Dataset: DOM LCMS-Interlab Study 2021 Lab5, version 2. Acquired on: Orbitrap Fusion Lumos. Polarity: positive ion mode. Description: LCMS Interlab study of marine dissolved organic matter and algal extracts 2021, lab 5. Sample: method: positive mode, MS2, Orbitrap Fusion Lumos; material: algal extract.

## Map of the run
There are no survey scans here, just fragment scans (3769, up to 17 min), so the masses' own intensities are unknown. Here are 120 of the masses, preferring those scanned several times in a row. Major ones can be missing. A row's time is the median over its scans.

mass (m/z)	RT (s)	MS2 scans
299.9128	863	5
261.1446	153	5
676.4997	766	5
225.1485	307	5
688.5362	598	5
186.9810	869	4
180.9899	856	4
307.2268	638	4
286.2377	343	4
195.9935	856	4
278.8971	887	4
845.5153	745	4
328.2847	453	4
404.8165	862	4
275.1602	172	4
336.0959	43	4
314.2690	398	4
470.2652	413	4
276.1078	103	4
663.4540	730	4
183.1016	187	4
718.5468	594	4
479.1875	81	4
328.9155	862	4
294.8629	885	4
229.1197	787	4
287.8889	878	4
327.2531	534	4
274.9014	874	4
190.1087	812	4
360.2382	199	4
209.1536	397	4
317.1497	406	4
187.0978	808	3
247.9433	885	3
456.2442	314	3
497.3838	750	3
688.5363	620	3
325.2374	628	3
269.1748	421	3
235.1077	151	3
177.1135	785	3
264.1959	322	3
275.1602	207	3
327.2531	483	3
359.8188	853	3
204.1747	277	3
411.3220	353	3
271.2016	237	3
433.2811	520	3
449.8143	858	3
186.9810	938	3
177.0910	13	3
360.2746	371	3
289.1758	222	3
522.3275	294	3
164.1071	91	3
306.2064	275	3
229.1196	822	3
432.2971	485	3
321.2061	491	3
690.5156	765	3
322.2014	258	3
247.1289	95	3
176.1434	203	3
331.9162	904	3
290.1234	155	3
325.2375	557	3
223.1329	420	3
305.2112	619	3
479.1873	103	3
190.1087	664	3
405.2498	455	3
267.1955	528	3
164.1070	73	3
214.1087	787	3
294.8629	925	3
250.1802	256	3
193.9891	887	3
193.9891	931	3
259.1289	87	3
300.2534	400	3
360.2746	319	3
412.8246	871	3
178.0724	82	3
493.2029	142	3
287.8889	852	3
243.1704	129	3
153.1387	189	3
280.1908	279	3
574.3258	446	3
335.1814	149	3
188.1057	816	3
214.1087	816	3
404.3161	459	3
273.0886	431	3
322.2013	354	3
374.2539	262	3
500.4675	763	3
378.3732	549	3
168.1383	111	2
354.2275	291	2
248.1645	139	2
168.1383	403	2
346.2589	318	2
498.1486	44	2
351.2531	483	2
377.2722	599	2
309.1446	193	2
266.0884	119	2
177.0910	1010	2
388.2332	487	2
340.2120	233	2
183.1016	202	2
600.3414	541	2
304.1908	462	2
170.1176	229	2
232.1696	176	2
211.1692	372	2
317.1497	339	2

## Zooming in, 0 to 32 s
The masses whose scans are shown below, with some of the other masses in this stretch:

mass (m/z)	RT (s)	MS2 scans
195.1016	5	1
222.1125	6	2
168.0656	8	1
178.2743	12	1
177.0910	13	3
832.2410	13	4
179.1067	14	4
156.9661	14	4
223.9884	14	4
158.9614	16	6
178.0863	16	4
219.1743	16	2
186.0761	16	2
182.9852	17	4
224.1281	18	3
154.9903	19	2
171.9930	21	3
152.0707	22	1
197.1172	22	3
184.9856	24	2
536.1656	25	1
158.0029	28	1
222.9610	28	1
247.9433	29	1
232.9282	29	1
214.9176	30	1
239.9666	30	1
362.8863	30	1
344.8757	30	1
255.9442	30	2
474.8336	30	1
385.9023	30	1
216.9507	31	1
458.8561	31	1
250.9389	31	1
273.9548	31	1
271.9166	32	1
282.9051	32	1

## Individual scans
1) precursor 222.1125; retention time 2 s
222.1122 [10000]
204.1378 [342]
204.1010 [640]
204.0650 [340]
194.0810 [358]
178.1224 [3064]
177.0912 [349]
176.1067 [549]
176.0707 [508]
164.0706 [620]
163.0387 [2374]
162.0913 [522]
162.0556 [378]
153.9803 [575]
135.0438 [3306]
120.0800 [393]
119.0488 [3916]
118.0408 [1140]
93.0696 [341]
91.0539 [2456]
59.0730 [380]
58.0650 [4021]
Ion formula C12H16NO3+; adduct and structure open. Estimated probability 1.00.
Fragment ions: 58.0650 C3H8N+ | 91.0539 C7H7+ | 93.0696 C7H9+ | 118.0408 C8H6O+• | 119.0488 C8H7O+ | 120.0800 C8H10N+ | 135.0438 C8H7O2+ loss of C4H9NO | 162.0556 C9H8NO2+ loss of C3H8O | 162.0913 C10H12NO+ loss of C2H4O2 | 163.0387 C9H7O3+ loss of C3H9N | 164.0706 C9H10NO2+ loss of C3H6O | 176.0707 C10H10NO2+ loss of C2H6O | 176.1067 C11H14NO+ loss of CH2O2 | 177.0912 C11H13O2+ loss of CH3NO | 178.1224 C11H16NO+ loss of CO2 | 194.0810 C10H12NO3+ loss of C2H4 | 204.1010 C12H14NO2+ loss of H2O | 222.1122 precursor

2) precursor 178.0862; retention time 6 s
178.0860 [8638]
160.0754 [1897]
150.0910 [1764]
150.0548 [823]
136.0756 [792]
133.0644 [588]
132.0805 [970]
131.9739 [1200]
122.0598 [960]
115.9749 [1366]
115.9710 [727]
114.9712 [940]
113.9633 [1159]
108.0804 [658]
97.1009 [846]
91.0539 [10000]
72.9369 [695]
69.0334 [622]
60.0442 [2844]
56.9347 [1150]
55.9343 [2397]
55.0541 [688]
Ion formula C10H12NO2+; adduct and structure open. Estimated probability 0.99.
Fragment ions: 55.0541 C4H7+ | 60.0442 C2H6NO+ | 69.0334 C4H5O+ | 91.0539 C7H7+ loss of C3H5NO2 | 108.0804 C7H10N+ loss of C3H2O2 | 122.0598 C7H8NO+ loss of C3H4O | 132.0805 C9H10N+ loss of CH2O2 | 133.0644 C9H9O+ loss of CH3NO | 136.0756 C8H10NO+ loss of C2H2O | 150.0548 C8H8NO2+ loss of C2H4 | 150.0910 C9H12NO+ loss of CO | 160.0754 C10H10NO+ loss of H2O | 178.0860 precursor

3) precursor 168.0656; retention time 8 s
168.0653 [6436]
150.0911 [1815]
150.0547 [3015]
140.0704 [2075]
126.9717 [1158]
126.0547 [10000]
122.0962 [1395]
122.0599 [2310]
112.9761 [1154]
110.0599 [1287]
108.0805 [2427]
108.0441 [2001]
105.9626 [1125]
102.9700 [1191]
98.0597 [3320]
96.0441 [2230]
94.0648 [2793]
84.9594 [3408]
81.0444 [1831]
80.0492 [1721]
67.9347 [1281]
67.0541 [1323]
Ion formula C8H10NO3+; adduct and structure open. Estimated probability 1.00.
Fragment ions: 67.0541 C5H7+ | 80.0492 C5H6N+ loss of C3H4O3 | 94.0648 C6H8N+ loss of C2H2O3 | 96.0441 C5H6NO+ loss of C3H4O2 | 98.0597 C5H8NO+ loss of C3H2O2 | 108.0441 C6H6NO+ loss of C2H4O2 | 110.0599 C6H8NO+ loss of C2H2O2 | 122.0599 C7H8NO+ loss of CH2O2 | 126.0547 C6H8NO2+ loss of C2H2O | 140.0704 C7H10NO2+ loss of CO | 150.0547 C8H8NO2+ loss of H2O | 168.0653 precursor

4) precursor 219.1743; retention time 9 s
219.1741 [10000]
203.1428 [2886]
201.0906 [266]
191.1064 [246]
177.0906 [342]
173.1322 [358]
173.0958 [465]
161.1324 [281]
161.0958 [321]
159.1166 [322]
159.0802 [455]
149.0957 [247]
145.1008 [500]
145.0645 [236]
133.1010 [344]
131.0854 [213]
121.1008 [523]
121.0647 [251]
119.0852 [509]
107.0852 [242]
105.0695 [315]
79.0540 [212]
Ion formula C15H23O+; adduct and structure open. Estimated probability 1.00.
Fragment ions: 79.0540 C6H7+ | 105.0695 C8H9+ | 107.0852 C8H11+ | 119.0852 C9H11+ | 121.0647 C8H9O+ loss of C7H14 | 121.1008 C9H13+ loss of C6H10O | 131.0854 C10H11+ loss of C5H12O | 133.1010 C10H13+ loss of C5H10O | 145.1008 C11H13+ loss of C4H10O | 149.0957 C10H13O+ loss of C5H10 | 159.1166 C12H15+ loss of C3H8O | 161.0958 C11H13O+ loss of C4H10 | 161.1324 C12H17+ loss of C3H6O | 173.1322 C13H17+ loss of C2H6O | 203.1428 C14H19O+ loss of CH4 | 219.1741 precursor

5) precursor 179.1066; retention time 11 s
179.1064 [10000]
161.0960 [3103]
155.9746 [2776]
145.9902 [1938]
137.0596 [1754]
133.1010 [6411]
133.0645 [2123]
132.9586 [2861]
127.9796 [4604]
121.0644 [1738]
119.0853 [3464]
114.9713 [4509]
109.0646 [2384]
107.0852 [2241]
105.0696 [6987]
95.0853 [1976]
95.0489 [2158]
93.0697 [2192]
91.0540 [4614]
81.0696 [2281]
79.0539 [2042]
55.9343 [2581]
Ion formula C11H15O2+; adduct and structure open. Estimated probability 1.00.
Fragment ions: 79.0539 C6H7+ | 81.0696 C6H9+ loss of C5H6O2 | 91.0540 C7H7+ loss of C4H8O2 | 93.0697 C7H9+ loss of C4H6O2 | 95.0489 C6H7O+ loss of C5H8O | 95.0853 C7H11+ loss of C4H4O2 | 105.0696 C8H9+ loss of C3H6O2 | 107.0852 C8H11+ loss of C3H4O2 | 109.0646 C7H9O+ loss of C4H6O | 119.0853 C9H11+ loss of C2H4O2 | 121.0644 C8H9O+ loss of C3H6O | 133.0645 C9H9O+ loss of C2H6O | 133.1010 C10H13+ loss of CH2O2 | 137.0596 C8H9O2+ loss of C3H6 | 161.0960 C11H13O+ loss of H2O | 179.1064 precursor

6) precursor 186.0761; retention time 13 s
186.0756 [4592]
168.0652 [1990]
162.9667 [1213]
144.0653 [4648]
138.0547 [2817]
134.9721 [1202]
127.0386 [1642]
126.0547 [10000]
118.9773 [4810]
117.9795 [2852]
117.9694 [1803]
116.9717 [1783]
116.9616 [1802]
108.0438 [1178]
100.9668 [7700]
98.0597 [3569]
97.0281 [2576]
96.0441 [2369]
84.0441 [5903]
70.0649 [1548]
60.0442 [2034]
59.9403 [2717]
Ion formula C8H12NO4+; adduct and structure open. Estimated probability 1.00.
Fragment ions: 60.0442 C2H6NO+ | 70.0649 C4H8N+ | 84.0441 C4H6NO+ | 96.0441 C5H6NO+ loss of C3H6O3 | 97.0281 C5H5O2+ loss of C3H7NO2 | 98.0597 C5H8NO+ loss of C3H4O3 | 108.0438 C6H6NO+ loss of C2H6O3 | 126.0547 C6H8NO2+ loss of C2H4O2 | 127.0386 C6H7O3+ loss of C2H5NO | 138.0547 C7H8NO2+ loss of CH4O2 | 144.0653 C6H10NO3+ loss of C2H2O | 168.0652 C8H10NO3+ loss of H2O | 186.0756 precursor

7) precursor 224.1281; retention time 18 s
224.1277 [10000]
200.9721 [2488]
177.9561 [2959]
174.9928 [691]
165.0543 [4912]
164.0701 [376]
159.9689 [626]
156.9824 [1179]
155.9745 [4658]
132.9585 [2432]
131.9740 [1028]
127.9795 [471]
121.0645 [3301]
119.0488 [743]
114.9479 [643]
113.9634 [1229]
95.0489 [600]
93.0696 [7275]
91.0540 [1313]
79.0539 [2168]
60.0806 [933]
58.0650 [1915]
Ion formula C12H18NO3+; adduct and structure open. Estimated probability 1.00.
Fragment ions: 58.0650 C3H8N+ | 60.0806 C3H10N+ | 79.0539 C6H7+ | 91.0540 C7H7+ | 93.0696 C7H9+ | 95.0489 C6H7O+ | 119.0488 C8H7O+ | 121.0645 C8H9O+ | 164.0701 C9H10NO2+ loss of C3H8O | 165.0543 C9H9O3+ loss of C3H9N | 224.1277 precursor

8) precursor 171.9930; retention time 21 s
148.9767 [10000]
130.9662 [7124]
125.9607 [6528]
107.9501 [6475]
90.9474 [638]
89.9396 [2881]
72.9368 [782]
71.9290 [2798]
Reads as inorganic or metal-containing ion. Estimated probability 0.80.

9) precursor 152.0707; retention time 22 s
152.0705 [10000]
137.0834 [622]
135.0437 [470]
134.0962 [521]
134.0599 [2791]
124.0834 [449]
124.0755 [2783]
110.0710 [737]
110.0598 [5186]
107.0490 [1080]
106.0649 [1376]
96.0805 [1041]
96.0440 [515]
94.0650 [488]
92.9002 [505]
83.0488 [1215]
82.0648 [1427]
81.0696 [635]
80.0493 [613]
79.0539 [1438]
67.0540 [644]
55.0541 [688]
Ion formula C8H10NO2+; adduct and structure open. Estimated probability 0.99.
Fragment ions: 55.0541 C4H7+ loss of C4H3NO2 | 67.0540 C5H7+ loss of C3H3NO2 | 79.0539 C6H7+ loss of C2H3NO2 | 80.0493 C5H6N+ loss of C3H4O2 | 81.0696 C6H9+ loss of C2HNO2 | 82.0648 C5H8N+ loss of C3H2O2 | 83.0488 C5H7O+ loss of C3H3NO | 94.0650 C6H8N+ loss of C2H2O2 | 96.0440 C5H6NO+ loss of C3H4O | 96.0805 C6H10N+ loss of C2O2 | 106.0649 C7H8N+ loss of CH2O2 | 107.0490 C7H7O+ loss of CH3NO | 110.0598 C6H8NO+ loss of C2H2O | 124.0755 C7H10NO+ loss of CO | 134.0599 C8H8NO+ loss of H2O | 135.0437 C8H7O2+ loss of NH3 | 152.0705 precursor

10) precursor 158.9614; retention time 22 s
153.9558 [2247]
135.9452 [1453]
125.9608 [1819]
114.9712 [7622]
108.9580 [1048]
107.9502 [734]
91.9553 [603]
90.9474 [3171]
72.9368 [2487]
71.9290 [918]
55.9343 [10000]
Reads as salt cluster ion. Estimated probability 0.80.

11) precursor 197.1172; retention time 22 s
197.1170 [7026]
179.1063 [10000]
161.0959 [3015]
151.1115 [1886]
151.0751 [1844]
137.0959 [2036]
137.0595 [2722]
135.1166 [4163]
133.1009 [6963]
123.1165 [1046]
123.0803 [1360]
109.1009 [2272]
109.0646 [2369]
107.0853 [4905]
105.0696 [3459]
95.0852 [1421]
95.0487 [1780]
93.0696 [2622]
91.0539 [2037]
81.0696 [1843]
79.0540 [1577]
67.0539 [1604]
[M+H]+ of C11H16O3; probably Loliolide, CC1(C)CC(O)CC2(C)OC(=O)C=C12 or a near isomer. Estimated probability 0.78.
Fragment ions: 67.0539 C5H7+ | 79.0540 C6H7+ | 81.0696 C6H9+ | 91.0539 C7H7+ | 93.0696 C7H9+ | 95.0487 C6H7O+ | 95.0852 C7H11+ | 105.0696 C8H9+ loss of C3H8O3 | 107.0853 C8H11+ loss of C3H6O3 | 109.0646 C7H9O+ loss of C4H8O2 | 109.1009 C8H13+ loss of C3H4O3 | 123.0803 C8H11O+ loss of C3H6O2 | 123.1165 C9H15+ loss of C2H2O3 | 133.1009 C10H13+ loss of CH2O2 + H2O | 135.1166 C10H15+ loss of CH2O3 | 137.0595 C8H9O2+ loss of C3H8O | 137.0959 C9H13O+ loss of C2H4O2 | 151.0751 C9H11O2+ loss of C2H6O | 151.1115 C10H15O+ loss of CH2O2 | 161.0959 C11H13O+ loss of 2 H2O | 179.1063 C11H15O2+ loss of H2O | 197.1170 precursor
Candidates for C11H16O3 [M+H]+, with the chance of each: Loliolide, CC1(C)CC(O)CC2(C)OC(=O)C=C12: 0.41 | none of these: 0.59

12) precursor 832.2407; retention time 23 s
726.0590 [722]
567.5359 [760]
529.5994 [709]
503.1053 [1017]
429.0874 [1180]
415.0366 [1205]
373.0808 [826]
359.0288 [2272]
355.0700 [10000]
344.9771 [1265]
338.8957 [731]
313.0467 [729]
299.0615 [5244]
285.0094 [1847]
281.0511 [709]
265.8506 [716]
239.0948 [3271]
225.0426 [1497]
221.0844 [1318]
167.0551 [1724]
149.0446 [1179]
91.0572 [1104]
Reads as siloxane background ion. Estimated probability 0.95.

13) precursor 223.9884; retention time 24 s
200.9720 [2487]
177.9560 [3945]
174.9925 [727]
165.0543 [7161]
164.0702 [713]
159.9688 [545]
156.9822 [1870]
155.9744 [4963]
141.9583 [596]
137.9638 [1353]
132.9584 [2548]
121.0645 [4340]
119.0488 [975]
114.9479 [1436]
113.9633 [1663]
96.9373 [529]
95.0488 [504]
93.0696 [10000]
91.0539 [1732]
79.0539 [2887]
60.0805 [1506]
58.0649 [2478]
Reads as inorganic or metal-containing ion. Estimated probability 0.80.

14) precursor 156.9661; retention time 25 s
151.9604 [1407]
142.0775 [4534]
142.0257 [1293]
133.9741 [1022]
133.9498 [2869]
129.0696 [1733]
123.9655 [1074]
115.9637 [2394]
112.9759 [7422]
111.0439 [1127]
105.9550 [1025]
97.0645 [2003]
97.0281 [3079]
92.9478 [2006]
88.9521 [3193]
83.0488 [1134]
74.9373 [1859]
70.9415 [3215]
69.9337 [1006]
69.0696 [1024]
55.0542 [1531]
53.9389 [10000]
Losses from the precursor: CO2 to 112.9759.

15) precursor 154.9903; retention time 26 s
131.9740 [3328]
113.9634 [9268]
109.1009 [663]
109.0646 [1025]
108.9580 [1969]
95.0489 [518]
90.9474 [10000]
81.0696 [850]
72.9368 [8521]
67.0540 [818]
Reads as inorganic or metal-containing ion. Estimated probability 0.80.

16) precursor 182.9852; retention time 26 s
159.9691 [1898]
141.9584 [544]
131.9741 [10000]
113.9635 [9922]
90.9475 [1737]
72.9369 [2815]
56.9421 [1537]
Reads as inorganic or metal-containing ion. Estimated probability 0.80.

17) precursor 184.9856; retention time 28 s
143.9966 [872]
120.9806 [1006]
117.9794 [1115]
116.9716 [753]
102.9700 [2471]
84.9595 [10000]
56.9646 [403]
Reads as inorganic or metal-containing ion. Estimated probability 0.80.

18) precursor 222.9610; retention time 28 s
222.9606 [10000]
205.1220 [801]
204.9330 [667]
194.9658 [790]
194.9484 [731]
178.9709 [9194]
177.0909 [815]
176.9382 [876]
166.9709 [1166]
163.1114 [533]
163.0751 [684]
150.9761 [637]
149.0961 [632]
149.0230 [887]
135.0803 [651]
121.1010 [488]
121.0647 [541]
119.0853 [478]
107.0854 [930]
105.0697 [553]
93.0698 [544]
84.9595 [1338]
Losses from the precursor: CO2 to 178.9709.

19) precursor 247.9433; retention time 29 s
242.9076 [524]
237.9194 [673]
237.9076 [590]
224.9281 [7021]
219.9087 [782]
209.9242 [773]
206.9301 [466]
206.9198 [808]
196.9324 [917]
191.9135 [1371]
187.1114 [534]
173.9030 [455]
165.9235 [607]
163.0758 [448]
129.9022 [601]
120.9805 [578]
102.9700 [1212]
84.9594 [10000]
Reads as inorganic or metal-containing ion. Estimated probability 0.80.

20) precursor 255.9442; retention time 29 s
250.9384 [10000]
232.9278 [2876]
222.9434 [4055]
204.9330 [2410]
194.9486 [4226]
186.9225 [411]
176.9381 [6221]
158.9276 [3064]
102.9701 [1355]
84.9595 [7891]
Reads as inorganic or metal-containing ion. Estimated probability 0.80.

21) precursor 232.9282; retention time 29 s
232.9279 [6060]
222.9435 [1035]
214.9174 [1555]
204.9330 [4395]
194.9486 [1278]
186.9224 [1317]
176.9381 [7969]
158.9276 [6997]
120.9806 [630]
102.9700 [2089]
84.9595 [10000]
Reads as inorganic or metal-containing ion. Estimated probability 0.80.

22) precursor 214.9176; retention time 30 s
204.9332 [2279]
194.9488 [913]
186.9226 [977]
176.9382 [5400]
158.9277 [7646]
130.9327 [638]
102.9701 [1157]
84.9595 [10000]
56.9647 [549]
Reads as inorganic or metal-containing ion. Estimated probability 0.80.

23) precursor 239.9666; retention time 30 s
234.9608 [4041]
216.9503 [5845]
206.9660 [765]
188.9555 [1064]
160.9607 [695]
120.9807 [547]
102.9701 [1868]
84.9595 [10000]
Reads as inorganic or metal-containing ion. Estimated probability 0.80.

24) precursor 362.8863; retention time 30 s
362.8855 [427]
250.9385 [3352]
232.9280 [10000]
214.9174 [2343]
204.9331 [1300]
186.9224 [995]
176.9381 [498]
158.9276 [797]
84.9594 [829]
Reads as inorganic or metal-containing ion. Estimated probability 0.80.

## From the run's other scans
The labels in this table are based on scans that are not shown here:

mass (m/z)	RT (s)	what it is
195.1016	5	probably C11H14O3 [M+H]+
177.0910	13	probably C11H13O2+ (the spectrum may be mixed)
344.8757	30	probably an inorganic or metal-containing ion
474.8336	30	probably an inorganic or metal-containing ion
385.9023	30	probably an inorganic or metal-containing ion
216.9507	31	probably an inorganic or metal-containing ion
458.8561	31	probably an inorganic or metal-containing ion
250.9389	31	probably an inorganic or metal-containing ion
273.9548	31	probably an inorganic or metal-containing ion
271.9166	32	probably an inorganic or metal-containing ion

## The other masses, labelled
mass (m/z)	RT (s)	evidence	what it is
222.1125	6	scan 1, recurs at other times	C12H16NO3+ (perhaps background, or a peak's tail)
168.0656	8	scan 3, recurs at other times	C8H10NO3+ (perhaps background, or a peak's tail)
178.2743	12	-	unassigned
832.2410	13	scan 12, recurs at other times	probably a siloxane background ion (perhaps background, or a peak's tail)
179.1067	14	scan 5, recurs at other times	C11H15O2+ (perhaps background, or a peak's tail)
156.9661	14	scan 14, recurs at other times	unassigned (perhaps background, or a peak's tail)
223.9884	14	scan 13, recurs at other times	probably an inorganic or metal-containing ion (perhaps background, or a peak's tail)
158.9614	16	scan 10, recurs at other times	probably a salt cluster ion (perhaps background, or a peak's tail)
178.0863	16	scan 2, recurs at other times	C10H12NO2+ (perhaps background, or a peak's tail)
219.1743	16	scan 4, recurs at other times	C15H23O+ (perhaps background, or a peak's tail)
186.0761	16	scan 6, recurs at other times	C8H12NO4+ (perhaps background, or a peak's tail)
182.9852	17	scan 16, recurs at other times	probably an inorganic or metal-containing ion (perhaps background, or a peak's tail)
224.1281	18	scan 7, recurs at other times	C12H18NO3+ (perhaps background, or a peak's tail)
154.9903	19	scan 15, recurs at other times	probably an inorganic or metal-containing ion (perhaps background, or a peak's tail)
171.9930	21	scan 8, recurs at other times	probably an inorganic or metal-containing ion (perhaps background, or a peak's tail)
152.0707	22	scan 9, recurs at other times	C8H10NO2+ (perhaps background, or a peak's tail)
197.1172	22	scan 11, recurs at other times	likely Loliolide or an isomer, C11H16O3 [M+H]+ (perhaps background, or a peak's tail)
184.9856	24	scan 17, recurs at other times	probably an inorganic or metal-containing ion (perhaps background, or a peak's tail)
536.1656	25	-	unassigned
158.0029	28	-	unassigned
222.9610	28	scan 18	unassigned
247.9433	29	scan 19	probably an inorganic or metal-containing ion
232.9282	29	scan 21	probably an inorganic or metal-containing ion
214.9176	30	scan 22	probably an inorganic or metal-containing ion
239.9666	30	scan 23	probably an inorganic or metal-containing ion
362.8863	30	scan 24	probably an inorganic or metal-containing ion
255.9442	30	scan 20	probably an inorganic or metal-containing ion
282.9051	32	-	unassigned